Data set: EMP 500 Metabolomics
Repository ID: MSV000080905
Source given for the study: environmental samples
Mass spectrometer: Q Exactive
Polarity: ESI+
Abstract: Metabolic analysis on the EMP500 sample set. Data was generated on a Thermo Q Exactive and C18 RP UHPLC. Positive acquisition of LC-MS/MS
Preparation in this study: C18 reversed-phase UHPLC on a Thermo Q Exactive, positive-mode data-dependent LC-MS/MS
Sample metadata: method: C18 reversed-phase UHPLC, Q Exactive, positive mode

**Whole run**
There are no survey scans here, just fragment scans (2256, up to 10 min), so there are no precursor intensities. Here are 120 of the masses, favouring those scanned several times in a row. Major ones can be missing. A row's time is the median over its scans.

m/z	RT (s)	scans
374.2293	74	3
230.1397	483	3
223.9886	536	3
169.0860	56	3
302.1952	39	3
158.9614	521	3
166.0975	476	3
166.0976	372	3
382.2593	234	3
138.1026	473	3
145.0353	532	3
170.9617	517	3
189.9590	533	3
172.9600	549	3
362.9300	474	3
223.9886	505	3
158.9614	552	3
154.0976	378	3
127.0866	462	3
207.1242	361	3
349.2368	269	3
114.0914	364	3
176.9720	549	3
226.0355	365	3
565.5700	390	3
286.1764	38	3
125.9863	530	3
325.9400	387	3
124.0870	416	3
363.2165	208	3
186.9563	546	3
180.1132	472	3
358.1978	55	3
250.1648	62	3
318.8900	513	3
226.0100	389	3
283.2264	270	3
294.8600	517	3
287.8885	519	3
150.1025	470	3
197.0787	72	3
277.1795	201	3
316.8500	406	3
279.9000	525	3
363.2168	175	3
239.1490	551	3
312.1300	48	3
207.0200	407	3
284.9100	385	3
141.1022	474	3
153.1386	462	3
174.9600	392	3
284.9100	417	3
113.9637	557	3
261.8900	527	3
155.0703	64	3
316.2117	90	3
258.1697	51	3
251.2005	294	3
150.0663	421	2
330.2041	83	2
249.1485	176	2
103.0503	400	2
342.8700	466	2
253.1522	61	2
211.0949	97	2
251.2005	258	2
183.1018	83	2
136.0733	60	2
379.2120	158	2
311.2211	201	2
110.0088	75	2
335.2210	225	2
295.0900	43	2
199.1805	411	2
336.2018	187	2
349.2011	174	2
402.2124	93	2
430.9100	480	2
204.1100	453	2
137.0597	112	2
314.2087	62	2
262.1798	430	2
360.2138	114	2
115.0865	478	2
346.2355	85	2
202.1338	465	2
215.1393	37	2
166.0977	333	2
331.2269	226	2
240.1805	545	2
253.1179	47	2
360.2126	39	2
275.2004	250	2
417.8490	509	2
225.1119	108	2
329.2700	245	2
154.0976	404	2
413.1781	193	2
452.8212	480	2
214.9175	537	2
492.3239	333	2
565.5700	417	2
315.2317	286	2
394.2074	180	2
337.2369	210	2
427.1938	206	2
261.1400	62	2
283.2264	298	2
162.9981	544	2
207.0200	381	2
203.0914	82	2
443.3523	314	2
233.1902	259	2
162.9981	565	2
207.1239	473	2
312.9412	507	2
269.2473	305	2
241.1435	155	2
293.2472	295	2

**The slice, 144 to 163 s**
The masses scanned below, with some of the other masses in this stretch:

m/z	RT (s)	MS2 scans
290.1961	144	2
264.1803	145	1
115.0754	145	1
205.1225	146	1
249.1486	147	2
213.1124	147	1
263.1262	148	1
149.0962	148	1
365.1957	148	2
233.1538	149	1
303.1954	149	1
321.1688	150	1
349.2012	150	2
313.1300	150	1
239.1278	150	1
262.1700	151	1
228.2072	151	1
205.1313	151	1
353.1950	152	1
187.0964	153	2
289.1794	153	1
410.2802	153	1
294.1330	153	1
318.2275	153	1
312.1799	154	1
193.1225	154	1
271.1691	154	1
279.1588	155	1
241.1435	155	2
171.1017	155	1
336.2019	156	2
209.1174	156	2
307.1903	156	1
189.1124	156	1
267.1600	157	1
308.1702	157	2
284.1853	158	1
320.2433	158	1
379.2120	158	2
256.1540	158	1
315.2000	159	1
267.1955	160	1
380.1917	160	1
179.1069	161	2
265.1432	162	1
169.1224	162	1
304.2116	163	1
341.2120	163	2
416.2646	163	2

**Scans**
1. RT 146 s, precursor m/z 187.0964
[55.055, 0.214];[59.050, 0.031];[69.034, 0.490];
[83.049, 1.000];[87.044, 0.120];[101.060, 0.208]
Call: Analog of 3-hydroxybutyroyl 5-aminovaleric acid (CC(O)CC(=O)NCCCCC(=O)O); mass difference -17.0265, -H3N. (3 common, 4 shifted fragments) That gives C9H15O4+. Most simply ammonia lost, in the source or from an ammonium adduct, position undetermined. The scaffold is a hypothesis.
Assigned peaks: 55.055 C4H7+; 69.034 C4H5O+; 83.049 C5H7O+; 87.044 C4H7O2+; 101.060 C5H9O2+ loss of C4H6O2

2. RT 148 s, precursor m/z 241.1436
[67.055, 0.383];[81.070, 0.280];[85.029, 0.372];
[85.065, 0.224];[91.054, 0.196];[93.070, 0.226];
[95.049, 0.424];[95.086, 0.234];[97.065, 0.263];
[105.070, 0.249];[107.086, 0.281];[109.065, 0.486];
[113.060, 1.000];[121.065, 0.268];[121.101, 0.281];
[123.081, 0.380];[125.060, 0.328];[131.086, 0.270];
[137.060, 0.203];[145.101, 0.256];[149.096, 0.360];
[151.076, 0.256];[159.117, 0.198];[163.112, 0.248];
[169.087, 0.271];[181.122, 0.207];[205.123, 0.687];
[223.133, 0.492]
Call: Ion formula C13H21O4+; adduct and structure open.
Assigned peaks: 67.055 C5H7+; 81.070 C6H9+; 85.029 C4H5O2+; 85.065 C5H9O+; 91.054 C7H7+; 93.070 C7H9+; 95.049 C6H7O+; 95.086 C7H11+; 97.065 C6H9O+; 105.070 C8H9+; 107.086 C8H11+; 109.065 C7H9O+; 113.060 C6H9O2+; 121.065 C8H9O+; 121.101 C9H13+; 123.081 C8H11O+; 125.060 C7H9O2+; 131.086 C10H11+; 137.060 C8H9O2+; 145.101 C11H13+; 149.096 C10H13O+ loss of C3H8O3; 151.076 C9H11O2+ loss of C4H10O2; 159.117 C12H15+; 163.112 C11H15O+ loss of C2H6O3; 169.087 C9H13O3+ loss of C4H8O; 181.122 C11H17O2+ loss of C2H4O2; 205.123 C13H17O2+ loss of 2 H2O; 223.133 C13H19O3+ loss of H2O

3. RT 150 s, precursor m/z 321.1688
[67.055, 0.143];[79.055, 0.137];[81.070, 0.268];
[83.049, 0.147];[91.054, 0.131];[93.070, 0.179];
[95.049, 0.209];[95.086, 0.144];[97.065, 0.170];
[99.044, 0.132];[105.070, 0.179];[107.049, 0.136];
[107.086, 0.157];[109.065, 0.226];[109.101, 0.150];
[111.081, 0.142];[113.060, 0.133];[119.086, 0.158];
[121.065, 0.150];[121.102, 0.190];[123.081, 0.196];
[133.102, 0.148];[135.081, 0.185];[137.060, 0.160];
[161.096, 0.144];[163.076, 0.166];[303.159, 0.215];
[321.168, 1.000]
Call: Tentative composition C18H25O5+. This scan alone may not settle the call.
Assigned peaks: 67.055 C5H7+; 79.055 C6H7+; 81.070 C6H9+; 83.049 C5H7O+; 91.054 C7H7+; 93.070 C7H9+; 95.049 C6H7O+; 95.086 C7H11+; 97.065 C6H9O+; 99.044 C5H7O2+; 105.070 C8H9+; 107.049 C7H7O+; 107.086 C8H11+; 109.065 C7H9O+; 109.101 C8H13+; 111.081 C7H11O+; 113.060 C6H9O2+; 119.086 C9H11+; 121.065 C8H9O+; 121.102 C9H13+; 123.081 C8H11O+; 133.102 C10H13+; 135.081 C9H11O+; 137.060 C8H9O2+; 161.096 C11H13O+; 163.076 C10H11O2+; 303.159 C18H23O4+ loss of H2O; 321.168 C18H25O5+ precursor

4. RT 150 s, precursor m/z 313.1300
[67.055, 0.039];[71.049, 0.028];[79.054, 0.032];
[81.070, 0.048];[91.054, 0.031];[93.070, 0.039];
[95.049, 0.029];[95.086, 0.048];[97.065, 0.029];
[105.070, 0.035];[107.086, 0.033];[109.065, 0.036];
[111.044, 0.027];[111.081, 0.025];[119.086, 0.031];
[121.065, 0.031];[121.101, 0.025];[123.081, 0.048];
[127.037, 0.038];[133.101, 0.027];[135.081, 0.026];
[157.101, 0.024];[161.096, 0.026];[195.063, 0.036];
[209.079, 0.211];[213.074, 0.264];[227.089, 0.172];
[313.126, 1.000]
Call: By mass alone: 157.101 C12H13+, 133.101 C10H13+, 121.101 C9H13+, 119.086 C9H11+, 107.086 C8H11+, 105.070 C8H9+, 95.086 C7H11+, 93.070 C7H9+, 91.054 C7H7+, 81.070 C6H9+, 79.054 C6H7+, 67.055 C5H7+. No formula scored well. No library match.

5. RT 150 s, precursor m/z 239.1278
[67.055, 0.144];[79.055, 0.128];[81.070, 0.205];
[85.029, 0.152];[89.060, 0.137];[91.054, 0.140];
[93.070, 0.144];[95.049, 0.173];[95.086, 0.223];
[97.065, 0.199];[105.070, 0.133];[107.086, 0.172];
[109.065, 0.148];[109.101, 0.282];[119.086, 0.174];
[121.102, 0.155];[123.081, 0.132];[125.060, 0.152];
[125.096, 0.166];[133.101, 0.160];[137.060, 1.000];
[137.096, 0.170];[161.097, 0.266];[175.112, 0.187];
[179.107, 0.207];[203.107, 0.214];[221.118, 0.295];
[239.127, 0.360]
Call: Ion formula C13H19O4+; adduct and structure open.
Assigned peaks: 67.055 C5H7+; 79.055 C6H7+; 81.070 C6H9+; 85.029 C4H5O2+; 89.060 C4H9O2+; 91.054 C7H7+; 93.070 C7H9+; 95.049 C6H7O+; 95.086 C7H11+; 97.065 C6H9O+; 105.070 C8H9+; 107.086 C8H11+; 109.065 C7H9O+; 109.101 C8H13+; 119.086 C9H11+; 121.102 C9H13+; 123.081 C8H11O+; 125.060 C7H9O2+; 125.096 C8H13O+; 133.101 C10H13+; 137.060 C8H9O2+; 137.096 C9H13O+; 161.097 C11H13O+ loss of C2H6O3; 175.112 C12H15O+ loss of CH2O2 + H2O; 179.107 C11H15O2+ loss of C2H4O2; 203.107 C13H15O2+ loss of 2 H2O; 221.118 C13H17O3+ loss of H2O; 239.127 C13H19O4+ precursor

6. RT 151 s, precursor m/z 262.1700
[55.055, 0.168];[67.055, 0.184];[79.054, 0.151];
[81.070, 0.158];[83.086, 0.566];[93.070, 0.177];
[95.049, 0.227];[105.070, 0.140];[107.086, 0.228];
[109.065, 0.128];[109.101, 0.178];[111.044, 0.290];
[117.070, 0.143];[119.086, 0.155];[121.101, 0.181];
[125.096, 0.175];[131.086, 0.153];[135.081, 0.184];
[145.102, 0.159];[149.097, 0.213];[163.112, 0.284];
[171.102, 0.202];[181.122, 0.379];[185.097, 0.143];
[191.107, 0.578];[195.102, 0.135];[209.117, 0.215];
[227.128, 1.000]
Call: By mass alone: 109.101 C8H13+, 83.086 C6H11+, 81.070 C6H9+, 67.055 C5H7+, 55.055 C4H7+. No formula scored well. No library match.

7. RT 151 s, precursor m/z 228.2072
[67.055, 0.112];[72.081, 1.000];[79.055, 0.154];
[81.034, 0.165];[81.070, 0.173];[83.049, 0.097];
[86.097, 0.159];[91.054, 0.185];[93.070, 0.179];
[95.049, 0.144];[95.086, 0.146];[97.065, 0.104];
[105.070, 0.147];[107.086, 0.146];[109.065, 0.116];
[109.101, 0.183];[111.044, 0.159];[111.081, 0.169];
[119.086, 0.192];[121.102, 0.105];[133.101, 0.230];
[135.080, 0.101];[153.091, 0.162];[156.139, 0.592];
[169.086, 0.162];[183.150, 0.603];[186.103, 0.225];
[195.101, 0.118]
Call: Ion formula C12H26N3O+; adduct and structure open. This scan alone may not settle the call.
Assigned peaks: 67.055 C5H7+; 72.081 C4H10N+; 79.055 C6H7+; 81.034 C5H5O+; 81.070 C6H9+; 83.049 C5H7O+; 86.097 C5H12N+; 91.054 C7H7+; 93.070 C7H9+; 95.049 C6H7O+; 95.086 C7H11+; 97.065 C6H9O+; 105.070 C8H9+; 107.086 C8H11+; 109.065 C7H9O+; 109.101 C8H13+; 111.081 C7H11O+; 119.086 C9H11+; 121.102 C9H13+; 156.139 C9H18NO+ loss of C3H8N2; 183.150 C10H19N2O+ loss of C2H7N

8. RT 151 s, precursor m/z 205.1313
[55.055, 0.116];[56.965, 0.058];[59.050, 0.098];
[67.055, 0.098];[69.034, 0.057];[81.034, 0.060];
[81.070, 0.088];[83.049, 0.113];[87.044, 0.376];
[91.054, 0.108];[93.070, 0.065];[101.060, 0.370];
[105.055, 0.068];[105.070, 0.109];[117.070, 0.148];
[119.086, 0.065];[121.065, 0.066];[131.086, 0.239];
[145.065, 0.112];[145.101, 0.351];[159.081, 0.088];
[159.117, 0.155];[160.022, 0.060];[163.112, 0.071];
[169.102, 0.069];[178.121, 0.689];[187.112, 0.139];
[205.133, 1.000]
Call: Tentative composition C10H18N2NaO+. This scan alone may not settle the call.
Assigned peaks: 55.055 C4H7+; 59.050 C3H7O+; 67.055 C5H7+; 69.034 C4H5O+; 81.034 C5H5O+; 81.070 C6H9+; 83.049 C5H7O+; 91.054 C7H7+; 93.070 C7H9+; 105.070 C8H9+; 117.070 C9H9+; 119.086 C9H11+; 121.065 C8H9O+; 131.086 C10H11+; 178.121 C9H17NNaO+ loss of HCN; 205.133 C10H18N2NaO+ precursor

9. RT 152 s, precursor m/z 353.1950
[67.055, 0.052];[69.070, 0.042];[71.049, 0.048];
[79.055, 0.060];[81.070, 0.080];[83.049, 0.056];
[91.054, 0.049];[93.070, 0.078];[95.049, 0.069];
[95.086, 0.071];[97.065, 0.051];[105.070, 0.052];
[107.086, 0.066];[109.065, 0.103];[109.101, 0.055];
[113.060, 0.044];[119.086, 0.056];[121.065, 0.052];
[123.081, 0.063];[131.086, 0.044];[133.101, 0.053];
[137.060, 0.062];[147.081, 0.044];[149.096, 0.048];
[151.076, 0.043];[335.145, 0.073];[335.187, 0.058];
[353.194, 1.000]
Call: Ion formula C19H29O6+; adduct and structure open. Another ion of the same compound would help confirm this.
Assigned peaks: 67.055 C5H7+; 69.070 C5H9+; 71.049 C4H7O+; 79.055 C6H7+; 81.070 C6H9+; 83.049 C5H7O+; 91.054 C7H7+; 93.070 C7H9+; 95.049 C6H7O+; 95.086 C7H11+; 97.065 C6H9O+; 105.070 C8H9+; 107.086 C8H11+; 109.065 C7H9O+; 109.101 C8H13+; 113.060 C6H9O2+; 119.086 C9H11+; 121.065 C8H9O+; 123.081 C8H11O+; 131.086 C10H11+; 133.101 C10H13+; 137.060 C8H9O2+; 147.081 C10H11O+; 149.096 C10H13O+; 151.076 C9H11O2+; 335.187 C19H27O5+ loss of H2O; 353.194 C19H29O6+ precursor

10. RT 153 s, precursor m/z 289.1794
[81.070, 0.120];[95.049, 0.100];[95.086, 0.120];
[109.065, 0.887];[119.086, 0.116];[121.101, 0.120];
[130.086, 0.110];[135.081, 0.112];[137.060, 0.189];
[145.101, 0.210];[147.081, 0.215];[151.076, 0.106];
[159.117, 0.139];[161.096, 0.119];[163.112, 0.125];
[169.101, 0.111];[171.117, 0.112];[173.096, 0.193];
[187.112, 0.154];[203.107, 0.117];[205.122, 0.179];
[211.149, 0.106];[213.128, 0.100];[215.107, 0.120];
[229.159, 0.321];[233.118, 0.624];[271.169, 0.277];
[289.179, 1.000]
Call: Ion formula C18H25O3+; adduct and structure open.
Assigned peaks: 81.070 C6H9+; 95.049 C6H7O+; 95.086 C7H11+; 109.065 C7H9O+; 119.086 C9H11+; 121.101 C9H13+; 135.081 C9H11O+; 137.060 C8H9O2+; 145.101 C11H13+; 147.081 C10H11O+; 151.076 C9H11O2+; 159.117 C12H15+; 161.096 C11H13O+; 163.112 C11H15O+; 169.101 C13H13+; 171.117 C13H15+; 173.096 C12H13O+; 187.112 C13H15O+; 203.107 C13H15O2+ loss of C5H10O; 205.122 C13H17O2+ loss of C5H8O; 211.149 C16H19+ loss of C2H6O3; 213.128 C15H17O+ loss of C3H8O2; 215.107 C14H15O2+ loss of C4H10O; 229.159 C16H21O+ loss of C2H4O2; 233.118 C14H17O3+ loss of C4H8; 271.169 C18H23O2+ loss of H2O; 289.179 C18H25O3+ precursor

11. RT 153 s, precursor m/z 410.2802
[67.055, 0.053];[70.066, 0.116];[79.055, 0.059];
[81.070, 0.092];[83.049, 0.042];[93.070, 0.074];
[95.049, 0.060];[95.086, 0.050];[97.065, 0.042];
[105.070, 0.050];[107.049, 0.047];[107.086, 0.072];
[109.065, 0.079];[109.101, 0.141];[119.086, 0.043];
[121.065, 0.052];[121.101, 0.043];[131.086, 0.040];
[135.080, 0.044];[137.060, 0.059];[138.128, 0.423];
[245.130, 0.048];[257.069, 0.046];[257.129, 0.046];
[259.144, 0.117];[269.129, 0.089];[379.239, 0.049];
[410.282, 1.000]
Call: Tentatively Zuranolone, CC1(O)CCC2C(CCC3C2CCC2(C)C(C(=O)Cn4cc(C#N)cn4)CCC32)C1 (C25H35N3O2, [M+H]+).
Assigned peaks: 67.055 C5H7+; 70.066 C4H8N+; 79.055 C6H7+; 81.070 C6H9+; 83.049 C5H7O+; 93.070 C7H9+; 95.049 C6H7O+; 95.086 C7H11+; 97.065 C6H9O+; 105.070 C8H9+; 107.049 C7H7O+; 107.086 C8H11+; 109.065 C7H9O+; 109.101 C8H13+; 119.086 C9H11+; 121.065 C8H9O+; 121.101 C9H13+; 131.086 C10H11+; 135.080 C9H11O+; 137.060 C8H9O2+; 138.128 C9H16N+; 245.130 C14H17N2O2+; 257.129 C15H17N2O2+; 259.144 C15H19N2O2+; 269.129 C16H17N2O2+; 379.239 C24H31N2O2+ loss of CH5N; 410.282 C25H36N3O2+ precursor

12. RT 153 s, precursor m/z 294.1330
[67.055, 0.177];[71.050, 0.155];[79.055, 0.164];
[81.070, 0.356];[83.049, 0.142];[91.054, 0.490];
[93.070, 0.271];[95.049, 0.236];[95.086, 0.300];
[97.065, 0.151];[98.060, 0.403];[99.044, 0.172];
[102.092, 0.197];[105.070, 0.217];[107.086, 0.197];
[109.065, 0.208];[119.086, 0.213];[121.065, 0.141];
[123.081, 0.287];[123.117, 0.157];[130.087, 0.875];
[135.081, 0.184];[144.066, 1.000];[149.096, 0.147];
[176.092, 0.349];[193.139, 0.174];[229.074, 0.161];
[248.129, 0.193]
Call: Ion formula C15H20NO5+; adduct and structure open.
Assigned peaks: 67.055 C5H7+; 71.050 C4H7O+; 79.055 C6H7+; 81.070 C6H9+; 83.049 C5H7O+; 91.054 C7H7+; 93.070 C7H9+; 95.049 C6H7O+; 95.086 C7H11+; 97.065 C6H9O+; 98.060 C5H8NO+; 99.044 C5H7O2+; 102.092 C5H12NO+; 105.070 C8H9+; 107.086 C8H11+; 109.065 C7H9O+; 119.086 C9H11+; 121.065 C8H9O+; 123.081 C8H11O+; 123.117 C9H15+; 130.087 C6H12NO2+; 135.081 C9H11O+; 144.066 C6H10NO3+; 149.096 C10H13O+; 176.092 C7H14NO4+; 229.074 C13H11NO3+•; 248.129 C14H18NO3+ loss of CH2O2

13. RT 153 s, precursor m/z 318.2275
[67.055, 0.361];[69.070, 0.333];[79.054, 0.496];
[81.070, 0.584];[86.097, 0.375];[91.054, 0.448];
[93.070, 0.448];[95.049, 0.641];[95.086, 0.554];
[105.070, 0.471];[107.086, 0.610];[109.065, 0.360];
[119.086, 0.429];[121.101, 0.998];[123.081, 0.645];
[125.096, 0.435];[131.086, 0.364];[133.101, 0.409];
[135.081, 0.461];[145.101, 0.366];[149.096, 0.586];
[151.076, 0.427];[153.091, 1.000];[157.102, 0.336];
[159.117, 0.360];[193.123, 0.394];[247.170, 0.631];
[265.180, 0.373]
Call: Ion formula C16H32NO5+; adduct and structure open.
Assigned peaks: 67.055 C5H7+; 69.070 C5H9+; 79.054 C6H7+; 81.070 C6H9+; 91.054 C7H7+; 93.070 C7H9+; 95.049 C6H7O+; 95.086 C7H11+; 105.070 C8H9+; 107.086 C8H11+; 109.065 C7H9O+; 119.086 C9H11+; 121.101 C9H13+; 123.081 C8H11O+; 125.096 C8H13O+; 131.086 C10H11+; 133.101 C10H13+; 135.081 C9H11O+; 145.101 C11H13+; 149.096 C10H13O+; 151.076 C9H11O2+; 153.091 C9H13O2+; 157.102 C12H13+; 159.117 C12H15+; 247.170 C16H23O2+; 265.180 C16H25O3+ loss of 2 H2O + NH3

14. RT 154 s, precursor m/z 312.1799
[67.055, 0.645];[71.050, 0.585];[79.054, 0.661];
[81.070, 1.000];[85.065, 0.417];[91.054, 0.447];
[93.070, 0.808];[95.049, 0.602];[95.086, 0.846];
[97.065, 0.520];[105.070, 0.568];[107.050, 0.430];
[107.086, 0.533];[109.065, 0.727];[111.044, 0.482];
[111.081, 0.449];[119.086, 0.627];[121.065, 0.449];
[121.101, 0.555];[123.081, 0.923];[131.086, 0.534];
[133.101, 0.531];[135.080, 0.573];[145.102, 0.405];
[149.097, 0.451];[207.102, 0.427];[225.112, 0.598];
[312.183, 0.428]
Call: Ion formula C16H26NO5+; adduct and structure open.
Assigned peaks: 67.055 C5H7+; 71.050 C4H7O+; 79.054 C6H7+; 81.070 C6H9+; 85.065 C5H9O+; 91.054 C7H7+; 93.070 C7H9+; 95.049 C6H7O+; 95.086 C7H11+; 97.065 C6H9O+; 105.070 C8H9+; 107.050 C7H7O+; 107.086 C8H11+; 109.065 C7H9O+; 111.044 C6H7O2+; 111.081 C7H11O+; 119.086 C9H11+; 121.065 C8H9O+; 121.101 C9H13+; 123.081 C8H11O+; 131.086 C10H11+; 133.101 C10H13+; 135.080 C9H11O+; 145.102 C11H13+; 149.097 C10H13O+; 207.102 C12H15O3+; 225.112 C12H17O4+ loss of C4H9NO; 312.183 C16H26NO5+ precursor

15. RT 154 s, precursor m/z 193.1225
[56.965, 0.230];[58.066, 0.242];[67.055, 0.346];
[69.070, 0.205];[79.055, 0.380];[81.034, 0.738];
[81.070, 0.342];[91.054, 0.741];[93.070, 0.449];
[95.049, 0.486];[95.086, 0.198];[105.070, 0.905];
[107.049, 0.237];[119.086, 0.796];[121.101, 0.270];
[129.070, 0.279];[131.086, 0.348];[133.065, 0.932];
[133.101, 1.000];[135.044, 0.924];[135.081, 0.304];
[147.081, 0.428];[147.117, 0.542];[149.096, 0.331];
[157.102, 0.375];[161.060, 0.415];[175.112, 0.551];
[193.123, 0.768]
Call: Ion formula C12H17O2+; adduct and structure open.
Assigned peaks: 67.055 C5H7+; 69.070 C5H9+; 79.055 C6H7+; 81.034 C5H5O+; 81.070 C6H9+; 91.054 C7H7+; 93.070 C7H9+; 95.049 C6H7O+ loss of C6H10O; 95.086 C7H11+ loss of C5H6O2; 105.070 C8H9+ loss of C4H8O2; 107.049 C7H7O+ loss of C5H10O; 119.086 C9H11+ loss of C3H6O2; 121.101 C9H13+ loss of C3H4O2; 129.070 C10H9+; 131.086 C10H11+ loss of C2H6O2; 133.065 C9H9O+ loss of C3H8O; 133.101 C10H13+ loss of C2H4O2; 135.044 C8H7O2+ loss of C4H10; 135.081 C9H11O+ loss of C3H6O; 147.081 C10H11O+ loss of C2H6O; 147.117 C11H15+ loss of CH2O2; 149.096 C10H13O+ loss of C2H4O; 157.102 C12H13+ loss of 2 H2O; 175.112 C12H15O+ loss of H2O; 193.123 C12H17O2+ precursor

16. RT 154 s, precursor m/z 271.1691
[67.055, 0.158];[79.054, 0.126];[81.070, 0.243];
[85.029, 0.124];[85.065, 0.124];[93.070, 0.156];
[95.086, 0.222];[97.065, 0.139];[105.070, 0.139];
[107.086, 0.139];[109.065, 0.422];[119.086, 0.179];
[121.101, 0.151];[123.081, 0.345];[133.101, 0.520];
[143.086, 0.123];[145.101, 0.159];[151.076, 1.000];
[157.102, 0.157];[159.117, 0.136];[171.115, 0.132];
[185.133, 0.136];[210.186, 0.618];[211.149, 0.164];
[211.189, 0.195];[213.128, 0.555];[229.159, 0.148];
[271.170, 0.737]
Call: Ion formula C18H23O2+; adduct and structure open.
Assigned peaks: 67.055 C5H7+; 79.054 C6H7+; 81.070 C6H9+; 85.029 C4H5O2+; 85.065 C5H9O+; 93.070 C7H9+; 95.086 C7H11+; 97.065 C6H9O+; 105.070 C8H9+; 107.086 C8H11+; 109.065 C7H9O+; 119.086 C9H11+; 121.101 C9H13+; 123.081 C8H11O+; 133.101 C10H13+; 143.086 C11H11+; 145.101 C11H13+; 151.076 C9H11O2+; 157.102 C12H13+; 159.117 C12H15+; 185.133 C14H17+ loss of C4H6O2; 211.149 C16H19+ loss of C2H4O2; 213.128 C15H17O+ loss of C3H6O; 229.159 C16H21O+ loss of C2H2O; 271.170 C18H23O2+ precursor

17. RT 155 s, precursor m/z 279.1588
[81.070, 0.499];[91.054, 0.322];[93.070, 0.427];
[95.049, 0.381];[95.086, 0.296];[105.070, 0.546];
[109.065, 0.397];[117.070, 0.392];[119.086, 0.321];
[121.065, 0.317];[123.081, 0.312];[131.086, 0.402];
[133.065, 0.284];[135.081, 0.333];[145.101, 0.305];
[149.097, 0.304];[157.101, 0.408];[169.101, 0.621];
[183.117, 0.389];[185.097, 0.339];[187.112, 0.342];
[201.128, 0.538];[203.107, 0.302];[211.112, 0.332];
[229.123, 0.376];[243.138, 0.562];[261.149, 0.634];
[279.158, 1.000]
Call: Ion C16H23O4+, likely [M+H]+ of C16H22O4; structure open.
Assigned peaks: 81.070 C6H9+; 91.054 C7H7+; 93.070 C7H9+; 95.049 C6H7O+; 95.086 C7H11+; 105.070 C8H9+; 109.065 C7H9O+; 117.070 C9H9+; 119.086 C9H11+; 121.065 C8H9O+; 123.081 C8H11O+; 131.086 C10H11+; 133.065 C9H9O+; 135.081 C9H11O+; 145.101 C11H13+; 149.097 C10H13O+; 157.101 C12H13+; 169.101 C13H13+; 183.117 C14H15+; 185.097 C13H13O+; 187.112 C13H15O+ loss of C3H8O3; 201.128 C14H17O+ loss of C2H6O3; 203.107 C13H15O2+ loss of C3H8O2; 211.112 C15H15O+; 229.123 C15H17O2+; 243.138 C16H19O2+ loss of 2 H2O; 261.149 C16H21O3+ loss of H2O; 279.158 C16H23O4+ precursor

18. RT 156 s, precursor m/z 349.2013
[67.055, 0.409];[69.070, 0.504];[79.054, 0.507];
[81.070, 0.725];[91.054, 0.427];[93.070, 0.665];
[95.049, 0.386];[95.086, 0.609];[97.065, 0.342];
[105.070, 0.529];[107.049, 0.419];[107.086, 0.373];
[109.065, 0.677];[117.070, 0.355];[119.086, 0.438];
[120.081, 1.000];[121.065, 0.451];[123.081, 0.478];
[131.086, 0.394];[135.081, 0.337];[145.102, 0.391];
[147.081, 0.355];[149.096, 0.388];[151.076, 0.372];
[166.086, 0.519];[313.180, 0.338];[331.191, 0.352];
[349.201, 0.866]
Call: Precursor loses H2O to 331.191, 2 H2O to 313.180. By mass alone: 145.102 C11H13+, 131.086 C10H11+, 120.081 C8H10N+, 119.086 C9H11+, 117.070 C9H9+, 107.086 C8H11+, 105.070 C8H9+, 95.086 C7H11+, 93.070 C7H9+, 91.054 C7H7+, 81.070 C6H9+, 79.054 C6H7+, 69.070 C5H9+, 67.055 C5H7+. Possible markers: 120.081 (phenylalanine immonium), 91.054 (benzyl or tropylium). No formula scored well. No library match.

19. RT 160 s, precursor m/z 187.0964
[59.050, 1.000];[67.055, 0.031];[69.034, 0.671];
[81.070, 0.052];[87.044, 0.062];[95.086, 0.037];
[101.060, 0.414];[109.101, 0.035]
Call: Ion formula C9H15O4+; adduct and structure open.
Assigned peaks: 59.050 C3H7O+; 69.034 C4H5O+; 81.070 C6H9+; 87.044 C4H7O2+; 101.060 C5H9O2+ loss of C4H6O2

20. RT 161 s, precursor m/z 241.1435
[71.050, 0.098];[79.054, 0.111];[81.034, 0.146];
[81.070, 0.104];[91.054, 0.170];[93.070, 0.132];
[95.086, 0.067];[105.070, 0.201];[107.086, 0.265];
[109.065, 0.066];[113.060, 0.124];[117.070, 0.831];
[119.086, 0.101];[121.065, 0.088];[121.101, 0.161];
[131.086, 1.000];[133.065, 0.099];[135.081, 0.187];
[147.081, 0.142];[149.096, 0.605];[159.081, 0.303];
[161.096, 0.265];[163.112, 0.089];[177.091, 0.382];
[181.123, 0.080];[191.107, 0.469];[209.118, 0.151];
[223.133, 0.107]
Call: Ion C13H21O4+, likely [M+H]+ of C13H20O4; structure open.
Chance of each structure for C13H20O4 [M+H]+: COC(=O)CC=CCC=CCCCC(=O)OC (in silico) (0.12); methyl tuberonate, COC(=O)CC1CCC(=O)C1CC=CCCO (0.10); COC(=O)CCCC=CCC1CC2OC2C1O (0.04); something else (0.74)
Assigned peaks: 71.050 C4H7O+; 79.054 C6H7+; 81.034 C5H5O+; 81.070 C6H9+; 91.054 C7H7+; 93.070 C7H9+; 95.086 C7H11+; 105.070 C8H9+; 107.086 C8H11+; 109.065 C7H9O+; 113.060 C6H9O2+; 117.070 C9H9+; 119.086 C9H11+; 121.065 C8H9O+; 121.101 C9H13+; 131.086 C10H11+; 135.081 C9H11O+; 147.081 C10H11O+; 149.096 C10H13O+ loss of C3H8O3; 159.081 C11H11O+; 161.096 C11H13O+; 163.112 C11H15O+ loss of C2H6O3; 177.091 C11H13O2+; 181.123 C11H17O2+ loss of C2H4O2; 191.107 C12H15O2+; 209.118 C12H17O3+ loss of CH4O; 223.133 C13H19O3+ loss of H2O

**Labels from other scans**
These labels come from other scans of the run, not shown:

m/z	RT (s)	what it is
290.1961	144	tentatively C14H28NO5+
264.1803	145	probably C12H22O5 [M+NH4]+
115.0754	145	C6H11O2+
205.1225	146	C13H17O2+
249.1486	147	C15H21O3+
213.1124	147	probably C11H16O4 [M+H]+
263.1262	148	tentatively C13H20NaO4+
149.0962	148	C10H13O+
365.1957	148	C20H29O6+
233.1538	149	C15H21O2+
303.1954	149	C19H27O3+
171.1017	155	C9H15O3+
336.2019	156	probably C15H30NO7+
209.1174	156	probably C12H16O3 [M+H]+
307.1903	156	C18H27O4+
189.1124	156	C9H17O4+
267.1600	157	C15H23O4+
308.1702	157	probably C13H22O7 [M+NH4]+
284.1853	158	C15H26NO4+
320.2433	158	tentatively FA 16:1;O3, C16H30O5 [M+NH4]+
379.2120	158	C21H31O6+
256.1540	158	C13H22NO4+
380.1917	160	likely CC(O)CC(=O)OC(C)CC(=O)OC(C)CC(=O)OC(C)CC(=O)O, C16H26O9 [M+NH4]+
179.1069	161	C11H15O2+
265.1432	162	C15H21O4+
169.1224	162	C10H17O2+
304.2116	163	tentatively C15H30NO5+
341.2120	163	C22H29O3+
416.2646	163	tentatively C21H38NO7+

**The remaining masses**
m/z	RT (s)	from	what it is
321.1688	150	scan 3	tentatively C18H25O5+
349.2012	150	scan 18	unknown
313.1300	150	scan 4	unknown
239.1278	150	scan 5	C13H19O4+
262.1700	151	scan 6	unknown
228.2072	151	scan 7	probably C12H26N3O+
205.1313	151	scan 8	tentatively C10H18N2NaO+
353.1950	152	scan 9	probably C19H29O6+
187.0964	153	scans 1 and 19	C9H15O4+
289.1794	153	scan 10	C18H25O3+
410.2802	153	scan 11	tentatively Zuranolone, C25H35N3O2 [M+H]+
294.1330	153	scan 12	C15H20NO5+
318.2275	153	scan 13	C16H32NO5+
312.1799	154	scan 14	C16H26NO5+
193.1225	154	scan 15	C12H17O2+
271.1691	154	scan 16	C18H23O2+
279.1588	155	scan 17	probably C16H22O4 [M+H]+
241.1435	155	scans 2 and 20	probably C13H20O4 [M+H]+
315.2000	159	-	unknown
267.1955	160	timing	probably [M+H-2H2O]+ of the molecule that gives 320.2433 (tentatively FA 16:1;O3)

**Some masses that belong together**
- At 158 s, 2 masses probably come from one molecule, tentatively FA 16:1;O3 (C16H30O5): 320.2433 [M+NH4]+ and 267.1955 [M+H-2H2O]+.